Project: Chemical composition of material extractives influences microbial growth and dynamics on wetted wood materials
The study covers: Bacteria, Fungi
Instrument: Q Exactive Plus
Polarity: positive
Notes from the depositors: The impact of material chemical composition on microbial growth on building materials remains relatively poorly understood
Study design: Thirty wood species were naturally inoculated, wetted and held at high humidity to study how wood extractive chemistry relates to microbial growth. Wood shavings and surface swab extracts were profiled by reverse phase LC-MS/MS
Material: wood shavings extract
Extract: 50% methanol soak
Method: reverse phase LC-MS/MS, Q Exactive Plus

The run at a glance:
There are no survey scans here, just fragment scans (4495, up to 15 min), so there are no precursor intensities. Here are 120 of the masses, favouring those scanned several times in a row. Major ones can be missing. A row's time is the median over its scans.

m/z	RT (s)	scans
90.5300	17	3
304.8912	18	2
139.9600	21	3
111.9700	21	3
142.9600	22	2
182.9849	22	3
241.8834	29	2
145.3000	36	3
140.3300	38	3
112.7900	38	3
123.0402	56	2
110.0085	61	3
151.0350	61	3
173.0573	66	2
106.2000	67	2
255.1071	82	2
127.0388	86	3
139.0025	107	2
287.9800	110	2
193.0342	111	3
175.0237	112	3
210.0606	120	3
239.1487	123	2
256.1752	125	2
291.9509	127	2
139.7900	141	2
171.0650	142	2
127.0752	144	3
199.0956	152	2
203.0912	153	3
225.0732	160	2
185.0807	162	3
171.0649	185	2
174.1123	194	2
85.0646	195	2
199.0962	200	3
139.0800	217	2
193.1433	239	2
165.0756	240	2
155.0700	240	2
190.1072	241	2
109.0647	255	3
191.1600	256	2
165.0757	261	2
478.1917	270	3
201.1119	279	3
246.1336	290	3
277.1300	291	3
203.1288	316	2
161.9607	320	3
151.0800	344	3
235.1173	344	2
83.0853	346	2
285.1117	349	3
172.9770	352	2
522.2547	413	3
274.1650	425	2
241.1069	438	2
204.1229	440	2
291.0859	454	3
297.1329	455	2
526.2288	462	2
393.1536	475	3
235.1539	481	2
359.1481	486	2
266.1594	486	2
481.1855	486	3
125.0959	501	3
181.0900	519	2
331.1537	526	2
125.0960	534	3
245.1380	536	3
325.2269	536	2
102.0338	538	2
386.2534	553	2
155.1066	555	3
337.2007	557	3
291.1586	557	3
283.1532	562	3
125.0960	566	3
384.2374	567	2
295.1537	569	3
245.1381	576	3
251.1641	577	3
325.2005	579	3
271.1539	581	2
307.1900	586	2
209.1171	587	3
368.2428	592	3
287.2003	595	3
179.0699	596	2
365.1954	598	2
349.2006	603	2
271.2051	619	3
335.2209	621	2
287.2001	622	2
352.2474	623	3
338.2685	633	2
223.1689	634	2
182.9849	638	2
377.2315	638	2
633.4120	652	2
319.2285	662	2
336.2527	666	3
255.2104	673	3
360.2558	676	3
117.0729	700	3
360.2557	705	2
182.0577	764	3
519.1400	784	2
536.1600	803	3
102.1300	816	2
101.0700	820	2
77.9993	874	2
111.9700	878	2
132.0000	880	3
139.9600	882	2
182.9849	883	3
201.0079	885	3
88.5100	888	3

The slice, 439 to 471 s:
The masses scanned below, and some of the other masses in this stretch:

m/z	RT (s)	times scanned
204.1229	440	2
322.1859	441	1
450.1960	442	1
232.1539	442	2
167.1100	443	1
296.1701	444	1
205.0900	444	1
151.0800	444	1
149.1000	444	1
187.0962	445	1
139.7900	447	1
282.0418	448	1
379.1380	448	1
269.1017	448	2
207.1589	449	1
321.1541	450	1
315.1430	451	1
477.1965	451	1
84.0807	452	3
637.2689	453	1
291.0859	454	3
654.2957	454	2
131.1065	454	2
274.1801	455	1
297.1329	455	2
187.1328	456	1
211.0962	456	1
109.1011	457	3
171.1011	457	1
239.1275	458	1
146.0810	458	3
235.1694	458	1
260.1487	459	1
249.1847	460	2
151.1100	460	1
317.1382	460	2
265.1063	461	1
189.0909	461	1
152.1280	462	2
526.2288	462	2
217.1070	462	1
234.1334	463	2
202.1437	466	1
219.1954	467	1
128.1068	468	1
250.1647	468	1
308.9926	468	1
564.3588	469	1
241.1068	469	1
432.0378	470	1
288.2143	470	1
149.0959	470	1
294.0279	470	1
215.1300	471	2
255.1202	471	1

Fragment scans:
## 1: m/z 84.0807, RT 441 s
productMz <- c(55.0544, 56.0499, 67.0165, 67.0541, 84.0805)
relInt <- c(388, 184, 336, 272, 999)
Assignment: Composition C5H10N+; not identified further.
Peak assignments:
55.0544 C4H7+ loss of CH3N
56.0499 C3H6N+ loss of C2H4
67.0541 C5H7+ loss of NH3
84.0805 precursor

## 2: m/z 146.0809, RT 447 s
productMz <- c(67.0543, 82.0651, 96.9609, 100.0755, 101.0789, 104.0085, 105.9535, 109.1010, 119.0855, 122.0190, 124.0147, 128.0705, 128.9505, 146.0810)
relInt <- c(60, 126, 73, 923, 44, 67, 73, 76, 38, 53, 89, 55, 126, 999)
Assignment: Likely formula C6H11NO3 ([M+H]+, ion C6H12NO3+). Likely class: Carboxylic acids and derivatives.
Peak assignments:
67.0543 C5H7+ loss of CH5NO3
82.0651 C5H8N+ loss of CH2O2 + H2O
100.0755 C5H10NO+ loss of CH2O2
128.0705 C6H10NO2+ loss of H2O
146.0810 precursor

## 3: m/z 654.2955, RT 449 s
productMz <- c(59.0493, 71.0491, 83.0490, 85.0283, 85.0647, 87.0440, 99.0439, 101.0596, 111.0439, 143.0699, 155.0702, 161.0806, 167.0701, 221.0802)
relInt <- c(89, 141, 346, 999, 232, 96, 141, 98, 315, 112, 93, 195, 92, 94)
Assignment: Likely formula C28H44O16 ([M+NH4]+, ion C28H48NO16+). Likely class: Organooxygen compounds.
Peak assignments:
59.0493 C3H7O+
71.0491 C4H7O+
83.0490 C5H7O+
85.0283 C4H5O2+
85.0647 C5H9O+
87.0440 C4H7O2+
99.0439 C5H7O2+
101.0596 C5H9O2+
111.0439 C6H7O2+
143.0699 C7H11O3+
155.0702 C8H11O3+
161.0806 C7H13O4+
167.0701 C9H11O3+
221.0802 C12H13O4+

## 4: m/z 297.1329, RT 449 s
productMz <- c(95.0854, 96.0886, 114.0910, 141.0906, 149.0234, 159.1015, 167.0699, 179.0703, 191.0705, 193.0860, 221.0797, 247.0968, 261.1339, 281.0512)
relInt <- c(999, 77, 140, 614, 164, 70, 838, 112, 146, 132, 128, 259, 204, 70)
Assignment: Ion formula probably C15H21O6+.
Peak assignments:
95.0854 C7H11+
141.0906 C8H13O2+ loss of C7H8O4
149.0234 C8H5O3+ loss of C7H16O3
159.1015 C8H15O3+ loss of C7H6O3
167.0699 C9H11O3+ loss of C6H10O3
179.0703 C10H11O3+ loss of C5H10O3
191.0705 C11H11O3+ loss of C4H10O3
193.0860 C11H13O3+ loss of C4H8O3
221.0797 C12H13O4+ loss of C3H8O2
247.0968 C14H15O4+

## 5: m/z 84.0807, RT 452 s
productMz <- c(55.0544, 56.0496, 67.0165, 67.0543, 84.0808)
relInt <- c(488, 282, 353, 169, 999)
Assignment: Composition C5H10N+; not identified further.
Peak assignments:
55.0544 C4H7+ loss of CH3N
56.0496 C3H6N+ loss of C2H4
67.0543 C5H7+ loss of NH3
84.0808 precursor

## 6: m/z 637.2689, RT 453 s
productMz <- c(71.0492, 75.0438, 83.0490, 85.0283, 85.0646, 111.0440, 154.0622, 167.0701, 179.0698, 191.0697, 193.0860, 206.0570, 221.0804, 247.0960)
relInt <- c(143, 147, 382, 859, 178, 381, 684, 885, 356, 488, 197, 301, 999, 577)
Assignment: Comes out with scan 3, and the two masses fit one molecule, C28H44O16, as [M+NH4]+ there and [M+H]+ here. That would make the ion C28H45O16+.
Peak assignments:
71.0492 C4H7O+
75.0438 C3H7O2+
83.0490 C5H7O+
85.0283 C4H5O2+
85.0646 C5H9O+
111.0440 C6H7O2+
154.0622 C8H10O3+•
167.0701 C9H11O3+
179.0698 C10H11O3+
191.0697 C11H11O3+
193.0860 C11H13O3+
206.0570 C11H10O4+•
221.0804 C12H13O4+
247.0960 C14H15O4+

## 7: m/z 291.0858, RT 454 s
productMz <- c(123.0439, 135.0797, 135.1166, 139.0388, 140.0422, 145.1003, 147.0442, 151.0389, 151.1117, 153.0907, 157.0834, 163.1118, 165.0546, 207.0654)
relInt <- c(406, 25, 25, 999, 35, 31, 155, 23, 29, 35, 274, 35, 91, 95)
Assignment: Tentative: epicatechin (C15H14O6, [M+H]+), Oc1cc(O)c2c(c1)OC(c1ccc(O)c(O)c1)C(O)C2, or a close isomer. The isomer 3`,4,4`,5,7-Pentahydroxyflavan (Oc1cc(O)c2c(c1)OC(c1ccc(O)c(O)c1)CC2O) fits about as well. (Phenylpropanoids and polyketides > Flavonoids).
Peak assignments:
123.0439 C7H7O2+ loss of C8H8O4
139.0388 C7H7O3+ loss of C8H8O3
147.0442 C9H7O2+ loss of C6H8O4
151.0389 C8H7O3+ loss of C7H8O3
165.0546 C9H9O3+ loss of C6H6O3
207.0654 C11H11O4+ loss of C4H4O2

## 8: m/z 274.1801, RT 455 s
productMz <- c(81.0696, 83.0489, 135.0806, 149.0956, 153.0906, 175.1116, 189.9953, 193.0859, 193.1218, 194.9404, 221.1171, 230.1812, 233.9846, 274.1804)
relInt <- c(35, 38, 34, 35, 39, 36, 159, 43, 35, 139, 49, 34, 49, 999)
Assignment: Ion formula probably C17H24NO2+.

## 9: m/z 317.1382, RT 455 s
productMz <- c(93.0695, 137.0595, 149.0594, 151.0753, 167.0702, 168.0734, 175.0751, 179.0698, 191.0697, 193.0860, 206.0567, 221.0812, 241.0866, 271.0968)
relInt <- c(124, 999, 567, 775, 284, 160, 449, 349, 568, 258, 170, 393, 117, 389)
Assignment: Composition C18H21O5+; not identified further.
Peak assignments:
93.0695 C7H9+
137.0595 C8H9O2+ loss of C10H12O3
149.0594 C9H9O2+ loss of C9H12O3
151.0753 C9H11O2+ loss of C9H10O3
167.0702 C9H11O3+ loss of C9H10O2
175.0751 C11H11O2+ loss of C7H10O3
179.0698 C10H11O3+ loss of C8H10O2
191.0697 C11H11O3+ loss of C7H10O2
193.0860 C11H13O3+ loss of C7H8O2
206.0567 C11H10O4+•
221.0812 C12H13O4+ loss of C6H8O
241.0866 C15H13O3+ loss of C3H8O2
271.0968 C16H15O4+ loss of C2H6O

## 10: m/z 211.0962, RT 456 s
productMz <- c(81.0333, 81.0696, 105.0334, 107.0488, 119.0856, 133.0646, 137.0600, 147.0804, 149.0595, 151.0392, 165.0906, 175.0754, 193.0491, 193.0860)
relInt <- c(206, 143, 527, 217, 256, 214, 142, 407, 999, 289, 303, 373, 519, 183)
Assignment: Likely formula C11H14O4 ([M+H]+, ion C11H15O4+).
Peak assignments:
81.0333 C5H5O+ loss of C6H10O3
81.0696 C6H9+ loss of C5H6O4
105.0334 C7H5O+ loss of C4H10O3
107.0488 C7H7O+ loss of C4H8O3
119.0856 C9H11+ loss of C2H4O4
133.0646 C9H9O+ loss of C2H6O3
137.0600 C8H9O2+ loss of C3H6O2
147.0804 C10H11O+ loss of CH2O2 + H2O
149.0595 C9H9O2+ loss of C2H6O2
151.0392 C8H7O3+ loss of C3H8O
165.0906 C10H13O2+ loss of CH2O2
175.0754 C11H11O2+ loss of 2 H2O
193.0860 C11H13O3+ loss of H2O

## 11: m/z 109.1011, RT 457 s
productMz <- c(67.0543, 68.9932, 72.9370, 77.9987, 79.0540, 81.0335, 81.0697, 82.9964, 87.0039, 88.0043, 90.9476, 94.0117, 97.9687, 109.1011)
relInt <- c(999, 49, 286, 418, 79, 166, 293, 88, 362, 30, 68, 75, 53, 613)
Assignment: Ion formula probably C8H13+.
Peak assignments:
67.0543 C5H7+ loss of C3H6
79.0540 C6H7+ loss of C2H6
81.0697 C6H9+ loss of C2H4
109.1011 precursor

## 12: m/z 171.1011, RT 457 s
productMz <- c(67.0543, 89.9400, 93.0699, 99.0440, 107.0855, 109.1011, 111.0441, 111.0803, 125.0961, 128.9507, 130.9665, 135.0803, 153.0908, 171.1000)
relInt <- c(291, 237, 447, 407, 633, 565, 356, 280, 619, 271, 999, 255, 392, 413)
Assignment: Likely formula C9H14O3 ([M+H]+, ion C9H15O3+).
Peak assignments:
67.0543 C5H7+ loss of C4H8O3
93.0699 C7H9+ loss of C2H6O3
99.0440 C5H7O2+ loss of C4H8O
107.0855 C8H11+ loss of CH2O2 + H2O
109.1011 C8H13+ loss of CH2O3
111.0441 C6H7O2+ loss of C3H8O
111.0803 C7H11O+ loss of C2H4O2
125.0961 C8H13O+ loss of CH2O2
135.0803 C9H11O+ loss of 2 H2O
153.0908 C9H13O2+ loss of H2O
171.1000 precursor

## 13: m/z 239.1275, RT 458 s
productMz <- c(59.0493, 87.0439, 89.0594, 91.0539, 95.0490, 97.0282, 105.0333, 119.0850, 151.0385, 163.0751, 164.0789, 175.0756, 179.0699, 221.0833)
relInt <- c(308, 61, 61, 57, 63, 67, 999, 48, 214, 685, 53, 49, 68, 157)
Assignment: Likely formula C13H18O4 ([M+H]+, ion C13H19O4+).
Peak assignments:
59.0493 C3H7O+ loss of C10H12O3
87.0439 C4H7O2+ loss of C9H12O2
89.0594 C4H9O2+ loss of C9H10O2
91.0539 C7H7+ loss of C6H12O4
95.0490 C6H7O+ loss of C7H12O3
97.0282 C5H5O2+ loss of C8H14O2
105.0333 C7H5O+ loss of C6H14O3
119.0850 C9H11+ loss of C4H8O4
151.0385 C8H7O3+ loss of C5H12O
163.0751 C10H11O2+ loss of C3H8O2
175.0756 C11H11O2+
179.0699 C10H11O3+ loss of C3H8O
Structure candidates for C13H18O4 [M+H]+, most likely first:
14% 2-[2-(2-methoxyethoxy)ethoxy]-1-phenylethanone, COCCOCCOCC(=O)c1ccccc1
9% 1-(2-hydroxypropoxy)propan-2-yl benzoate, CC(O)COCC(C)OC(=O)c1ccccc1
77% not listed

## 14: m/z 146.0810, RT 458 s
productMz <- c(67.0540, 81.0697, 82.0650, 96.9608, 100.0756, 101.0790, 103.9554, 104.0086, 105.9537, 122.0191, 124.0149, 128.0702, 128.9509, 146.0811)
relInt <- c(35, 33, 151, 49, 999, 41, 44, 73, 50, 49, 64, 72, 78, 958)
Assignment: Likely formula C6H11NO3 ([M+H]+, ion C6H12NO3+). Likely class: Carboxylic acids and derivatives.
Peak assignments:
82.0650 C5H8N+ loss of CH2O2 + H2O
100.0756 C5H10NO+ loss of CH2O2
128.0702 C6H10NO2+ loss of H2O
146.0811 precursor

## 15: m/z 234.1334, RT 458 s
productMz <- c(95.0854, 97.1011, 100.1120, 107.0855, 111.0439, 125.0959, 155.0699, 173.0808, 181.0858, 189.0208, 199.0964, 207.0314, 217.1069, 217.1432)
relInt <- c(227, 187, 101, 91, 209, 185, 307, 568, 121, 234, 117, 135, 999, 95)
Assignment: Tentatively Lactone G (AA-DEG), O=C1CCCCC(=O)OCCOCCO1 (C10H16O5, [M+NH4]+).
Peak assignments:
95.0854 C7H11+ loss of C3H9NO5
97.1011 C7H13+ loss of C3H7NO5
107.0855 C8H11+
111.0439 C6H7O2+
125.0959 C8H13O+ loss of C2H7NO4
155.0699 C8H11O3+
173.0808 C8H13O4+ loss of C2H7NO
181.0858 C10H13O3+ loss of 2 H2O + NH3
199.0964 C10H15O4+ loss of H2O + NH3
217.1069 C10H17O5+ loss of NH3
Structure candidates for C10H16O5 [M+NH4]+, most likely first:
50% Lactone G (AA-DEG), O=C1CCCCC(=O)OCCOCCO1
50% not listed

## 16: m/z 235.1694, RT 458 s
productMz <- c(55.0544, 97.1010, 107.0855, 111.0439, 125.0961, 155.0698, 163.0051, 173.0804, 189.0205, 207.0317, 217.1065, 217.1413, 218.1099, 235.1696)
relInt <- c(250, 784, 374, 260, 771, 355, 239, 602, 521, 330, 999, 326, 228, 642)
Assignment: Ion formula probably C15H23O2+.

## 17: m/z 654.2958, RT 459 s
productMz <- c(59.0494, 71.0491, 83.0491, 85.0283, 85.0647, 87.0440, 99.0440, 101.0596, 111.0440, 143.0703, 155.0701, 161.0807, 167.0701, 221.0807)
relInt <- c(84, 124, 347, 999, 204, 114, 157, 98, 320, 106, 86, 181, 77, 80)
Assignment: Likely formula C28H44O16 ([M+NH4]+, ion C28H48NO16+). Likely class: Organooxygen compounds.
Peak assignments:
59.0494 C3H7O+
71.0491 C4H7O+
83.0491 C5H7O+
85.0283 C4H5O2+
85.0647 C5H9O+
87.0440 C4H7O2+
99.0440 C5H7O2+
101.0596 C5H9O2+
111.0440 C6H7O2+
143.0703 C7H11O3+
155.0701 C8H11O3+
161.0807 C7H13O4+
167.0701 C9H11O3+
221.0807 C12H13O4+

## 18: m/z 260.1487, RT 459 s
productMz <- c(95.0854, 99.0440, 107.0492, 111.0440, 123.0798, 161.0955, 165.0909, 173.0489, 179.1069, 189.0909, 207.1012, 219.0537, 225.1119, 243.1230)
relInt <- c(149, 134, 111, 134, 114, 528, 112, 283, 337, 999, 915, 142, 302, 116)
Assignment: Likely formula C12H18O5 ([M+NH4]+, ion C12H22NO5+).
Peak assignments:
95.0854 C7H11+ loss of C5H11NO5
99.0440 C5H7O2+ loss of C7H15NO3
107.0492 C7H7O+
111.0440 C6H7O2+ loss of C6H15NO3
123.0798 C8H11O+ loss of C4H11NO4
161.0955 C11H13O+
165.0909 C10H13O2+
179.1069 C11H15O2+
189.0909 C12H13O2+
207.1012 C12H15O3+ loss of 2 H2O + NH3
225.1119 C12H17O4+ loss of H2O + NH3
243.1230 C12H19O5+ loss of NH3

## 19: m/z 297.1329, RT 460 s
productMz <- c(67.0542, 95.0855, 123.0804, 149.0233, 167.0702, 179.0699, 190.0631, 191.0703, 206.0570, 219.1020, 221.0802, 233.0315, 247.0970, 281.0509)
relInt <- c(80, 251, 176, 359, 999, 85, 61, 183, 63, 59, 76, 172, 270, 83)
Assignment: Likely formula C15H20O6 ([M+H]+, ion C15H21O6+).
Peak assignments:
67.0542 C5H7+
95.0855 C7H11+
123.0804 C8H11O+ loss of C7H10O5
149.0233 C8H5O3+ loss of C7H16O3
167.0702 C9H11O3+ loss of C6H10O3
179.0699 C10H11O3+ loss of C5H10O3
191.0703 C11H11O3+ loss of C4H10O3
219.1020 C13H15O3+ loss of C2H6O3
221.0802 C12H13O4+ loss of C3H8O2
247.0970 C14H15O4+

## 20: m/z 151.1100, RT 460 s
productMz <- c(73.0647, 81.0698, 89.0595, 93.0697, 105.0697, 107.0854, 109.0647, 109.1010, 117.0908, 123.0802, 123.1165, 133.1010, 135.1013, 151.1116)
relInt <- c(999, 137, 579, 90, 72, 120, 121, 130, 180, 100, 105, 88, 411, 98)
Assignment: Composition C10H15O+; not identified further.
Peak assignments:
73.0647 C4H9O+ loss of C6H6
81.0698 C6H9+ loss of C4H6O
93.0697 C7H9+ loss of C3H6O
105.0697 C8H9+ loss of C2H6O
107.0854 C8H11+ loss of C2H4O
109.0647 C7H9O+ loss of C3H6
109.1010 C8H13+ loss of C2H2O
123.0802 C8H11O+ loss of C2H4
123.1165 C9H15+ loss of CO
133.1010 C10H13+ loss of H2O
151.1116 precursor

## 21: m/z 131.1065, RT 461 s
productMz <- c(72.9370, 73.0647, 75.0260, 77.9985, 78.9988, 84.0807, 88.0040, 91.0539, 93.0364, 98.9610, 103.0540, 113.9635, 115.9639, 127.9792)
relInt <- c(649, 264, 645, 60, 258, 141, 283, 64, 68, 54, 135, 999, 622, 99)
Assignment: Small ions: 84.0807 C5H10N+, 73.0647 C4H9O+. No confident formula. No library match.

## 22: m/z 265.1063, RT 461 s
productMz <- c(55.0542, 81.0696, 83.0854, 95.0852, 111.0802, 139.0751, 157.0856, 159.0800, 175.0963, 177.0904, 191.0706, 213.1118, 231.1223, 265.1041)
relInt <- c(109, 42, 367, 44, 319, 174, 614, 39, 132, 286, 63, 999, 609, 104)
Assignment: Ion formula probably C14H17O5+. This scan alone may not settle the call.
Peak assignments:
55.0542 C4H7+
81.0696 C6H9+ loss of C8H8O5
83.0854 C6H11+ loss of C8H6O5
95.0852 C7H11+ loss of C7H6O5
111.0802 C7H11O+ loss of C7H6O4
139.0751 C8H11O2+ loss of C6H6O3
157.0856 C8H13O3+ loss of C6H4O2
177.0904 C11H13O2+ loss of C3H4O3
191.0706 C11H11O3+ loss of C3H6O2
265.1041 precursor
Structure candidates, most likely first:
31% COc1cc(C2OCC3C(O)OCC23)cc(OC)c1O as [M+H-H2O]+
4% COC(=O)C=CC=Cc1cc(OC)c(O)c(OC)c1 as [M+H]+
65% not listed

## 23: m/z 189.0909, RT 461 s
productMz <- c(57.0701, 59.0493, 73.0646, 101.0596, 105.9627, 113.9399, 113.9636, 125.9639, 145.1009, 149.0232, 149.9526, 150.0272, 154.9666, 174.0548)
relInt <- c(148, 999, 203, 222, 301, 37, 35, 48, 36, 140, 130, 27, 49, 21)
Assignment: Ion formula probably C12H13O2+.
Peak assignments:
57.0701 C4H9+ loss of C8H4O2
59.0493 C3H7O+ loss of C9H6O
73.0646 C4H9O+ loss of C8H4O
101.0596 C5H9O2+ loss of C7H4

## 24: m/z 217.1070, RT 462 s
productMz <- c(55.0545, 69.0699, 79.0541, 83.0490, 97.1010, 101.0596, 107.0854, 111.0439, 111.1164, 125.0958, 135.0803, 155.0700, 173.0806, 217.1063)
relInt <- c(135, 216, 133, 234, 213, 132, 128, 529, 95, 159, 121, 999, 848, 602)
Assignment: Composition C10H17O5+; not identified further.
Peak assignments:
55.0545 C4H7+ loss of C6H10O5
69.0699 C5H9+ loss of C5H8O5
79.0541 C6H7+ loss of C4H10O5
83.0490 C5H7O+ loss of C5H10O4
97.1010 C7H13+ loss of C3H4O5
101.0596 C5H9O2+ loss of C5H8O3
107.0854 C8H11+ loss of C2H6O5
111.0439 C6H7O2+ loss of C4H10O3
111.1164 C8H15+ loss of C2H2O5
125.0958 C8H13O+ loss of C2H4O4
135.0803 C9H11O+
155.0700 C8H11O3+ loss of C2H6O2
173.0806 C8H13O4+ loss of C2H4O
217.1063 precursor

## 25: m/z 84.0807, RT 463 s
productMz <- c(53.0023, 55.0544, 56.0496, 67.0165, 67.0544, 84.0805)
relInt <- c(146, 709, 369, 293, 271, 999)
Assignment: Composition C5H10N+; not identified further.
Peak assignments:
55.0544 C4H7+ loss of CH3N
56.0496 C3H6N+ loss of C2H4
67.0544 C5H7+ loss of NH3
84.0805 precursor

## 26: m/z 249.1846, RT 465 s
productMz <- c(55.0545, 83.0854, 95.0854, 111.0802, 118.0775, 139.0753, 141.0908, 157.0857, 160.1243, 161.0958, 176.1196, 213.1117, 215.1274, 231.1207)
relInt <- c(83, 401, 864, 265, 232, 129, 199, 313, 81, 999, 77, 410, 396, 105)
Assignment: Composition C16H25O2+; not identified further. May be an in-source fragment.
Peak assignments:
55.0545 C4H7+ loss of C12H18O2
83.0854 C6H11+ loss of C10H14O2
95.0854 C7H11+ loss of C9H14O2
111.0802 C7H11O+ loss of C9H14O
118.0775 C9H10+•
139.0753 C8H11O2+ loss of C8H14
141.0908 C8H13O2+ loss of C8H12
161.0958 C11H13O+ loss of C5H12O

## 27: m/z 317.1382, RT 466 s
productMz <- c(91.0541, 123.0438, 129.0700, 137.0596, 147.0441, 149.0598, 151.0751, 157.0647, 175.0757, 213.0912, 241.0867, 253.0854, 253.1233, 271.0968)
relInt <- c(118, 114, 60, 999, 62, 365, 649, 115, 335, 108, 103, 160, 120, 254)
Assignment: Likely formula C18H20O5 ([M+H]+, ion C18H21O5+).
Peak assignments:
91.0541 C7H7+
123.0438 C7H7O2+ loss of C11H14O3
129.0700 C10H9+ loss of C8H12O5
137.0596 C8H9O2+ loss of C10H12O3
147.0441 C9H7O2+ loss of C9H14O3
149.0598 C9H9O2+ loss of C9H12O3
151.0751 C9H11O2+ loss of C9H10O3
157.0647 C11H9O+ loss of C7H12O4
175.0757 C11H11O2+ loss of C7H10O3
213.0912 C14H13O2+ loss of C4H8O3
253.0854 C16H13O3+
271.0968 C16H15O4+ loss of C2H6O

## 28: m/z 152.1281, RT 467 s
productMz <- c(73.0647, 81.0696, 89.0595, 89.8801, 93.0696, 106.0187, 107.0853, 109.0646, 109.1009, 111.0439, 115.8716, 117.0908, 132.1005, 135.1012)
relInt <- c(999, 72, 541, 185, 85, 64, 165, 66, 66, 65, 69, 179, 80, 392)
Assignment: Likely formula C6H14O3 ([M+NH4]+, ion C6H18NO3+). Likely class: Organooxygen compounds.
Peak assignments:
73.0647 C4H9O+
81.0696 C6H9+
89.0595 C4H9O2+
117.0908 C6H13O2+ loss of H2O + NH3
135.1012 C6H15O3+ loss of NH3
Structure candidates for C6H14O3 [M+NH4]+, most likely first:
61% 2-(2-Ethoxyethoxy)ethanol, CCOCCOCCO
39% not listed

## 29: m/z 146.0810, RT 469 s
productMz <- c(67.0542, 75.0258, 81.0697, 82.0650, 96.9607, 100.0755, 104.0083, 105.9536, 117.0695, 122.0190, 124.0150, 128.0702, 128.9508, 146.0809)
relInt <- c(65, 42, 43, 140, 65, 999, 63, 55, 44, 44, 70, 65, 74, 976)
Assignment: Likely formula C6H11NO3 ([M+H]+, ion C6H12NO3+). Likely class: Carboxylic acids and derivatives.
Peak assignments:
67.0542 C5H7+ loss of CH5NO3
82.0650 C5H8N+ loss of CH2O2 + H2O
100.0755 C5H10NO+ loss of CH2O2
128.0702 C6H10NO2+ loss of H2O
146.0809 precursor

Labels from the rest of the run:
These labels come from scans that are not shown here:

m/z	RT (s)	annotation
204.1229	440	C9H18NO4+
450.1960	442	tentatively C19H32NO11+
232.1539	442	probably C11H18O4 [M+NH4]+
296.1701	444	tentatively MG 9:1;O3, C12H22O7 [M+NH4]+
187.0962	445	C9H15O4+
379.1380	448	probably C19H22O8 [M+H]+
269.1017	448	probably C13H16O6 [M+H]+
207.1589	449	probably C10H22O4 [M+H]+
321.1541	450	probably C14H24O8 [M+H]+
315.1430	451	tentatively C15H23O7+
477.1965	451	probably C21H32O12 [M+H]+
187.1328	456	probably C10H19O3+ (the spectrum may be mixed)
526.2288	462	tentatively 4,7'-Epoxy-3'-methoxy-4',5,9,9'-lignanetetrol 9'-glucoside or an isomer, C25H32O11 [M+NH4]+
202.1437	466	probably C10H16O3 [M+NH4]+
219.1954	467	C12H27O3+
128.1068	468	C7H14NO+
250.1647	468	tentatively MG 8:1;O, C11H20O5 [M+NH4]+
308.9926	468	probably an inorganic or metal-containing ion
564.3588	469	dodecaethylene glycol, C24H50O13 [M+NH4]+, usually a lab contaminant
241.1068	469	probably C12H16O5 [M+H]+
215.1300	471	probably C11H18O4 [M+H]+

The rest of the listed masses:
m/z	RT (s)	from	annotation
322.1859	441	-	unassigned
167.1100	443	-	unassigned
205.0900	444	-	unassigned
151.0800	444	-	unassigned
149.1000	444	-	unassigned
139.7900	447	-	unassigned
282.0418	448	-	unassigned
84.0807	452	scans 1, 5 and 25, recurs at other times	C5H10N+ (perhaps background, or a peak's tail)
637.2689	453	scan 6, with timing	probably [M+H]+ of the molecule that gives 654.2957 (C28H44O16)
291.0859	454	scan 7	tentatively epicatechin or an isomer, C15H14O6 [M+H]+
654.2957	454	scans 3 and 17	probably C28H44O16 [M+NH4]+
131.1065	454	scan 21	unassigned
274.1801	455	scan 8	tentatively C17H24NO2+
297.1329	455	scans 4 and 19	probably C15H20O6 [M+H]+
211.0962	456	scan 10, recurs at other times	probably C11H14O4 [M+H]+ (perhaps background, or a peak's tail)
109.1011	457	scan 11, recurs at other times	tentatively C8H13+ (perhaps background, or a peak's tail)
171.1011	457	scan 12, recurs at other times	probably C9H14O3 [M+H]+ (perhaps background, or a peak's tail)
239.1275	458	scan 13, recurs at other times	probably C13H18O4 [M+H]+ (perhaps background, or a peak's tail)
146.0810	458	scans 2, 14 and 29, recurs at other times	probably C6H11NO3 [M+H]+ (perhaps background, or a peak's tail)
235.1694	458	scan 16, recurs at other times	tentatively C15H23O2+ (perhaps background, or a peak's tail)
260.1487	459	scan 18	probably C12H18O5 [M+NH4]+
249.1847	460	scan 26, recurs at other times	C16H25O2+ (perhaps background, or a peak's tail)
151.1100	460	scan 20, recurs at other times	C10H15O+ (perhaps background, or a peak's tail)
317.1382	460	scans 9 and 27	probably C18H20O5 [M+H]+
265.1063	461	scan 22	tentatively C14H17O5+
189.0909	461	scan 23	tentatively C12H13O2+
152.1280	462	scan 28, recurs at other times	probably C6H14O3 [M+NH4]+ (perhaps background, or a peak's tail)
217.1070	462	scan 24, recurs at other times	C10H17O5+ (perhaps background, or a peak's tail)
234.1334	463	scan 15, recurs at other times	tentatively Lactone G (AA-DEG), C10H16O5 [M+NH4]+, usually a lab contaminant (perhaps background, or a peak's tail)
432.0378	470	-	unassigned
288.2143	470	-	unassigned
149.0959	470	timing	probably [M+H-2H2O]+ of the molecule that gives 202.1437 (C10H16O3)
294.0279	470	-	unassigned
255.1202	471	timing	probably [M+Na]+ of the molecule that gives 250.1647 (tentatively MG 8:1;O)

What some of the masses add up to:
- At 454 s, 2 masses probably come from one molecule, C28H44O16: 654.2957 [M+NH4]+ and 637.2689 [M+H]+.
- At 466 s, 2 masses probably come from one molecule, C10H16O3: 202.1437 [M+NH4]+ and 149.0959 [M+H-2H2O]+.
- At 468 s, 2 masses probably come from one molecule, tentatively MG 8:1;O (C11H20O5): 250.1647 [M+NH4]+ and 255.1202 [M+Na]+.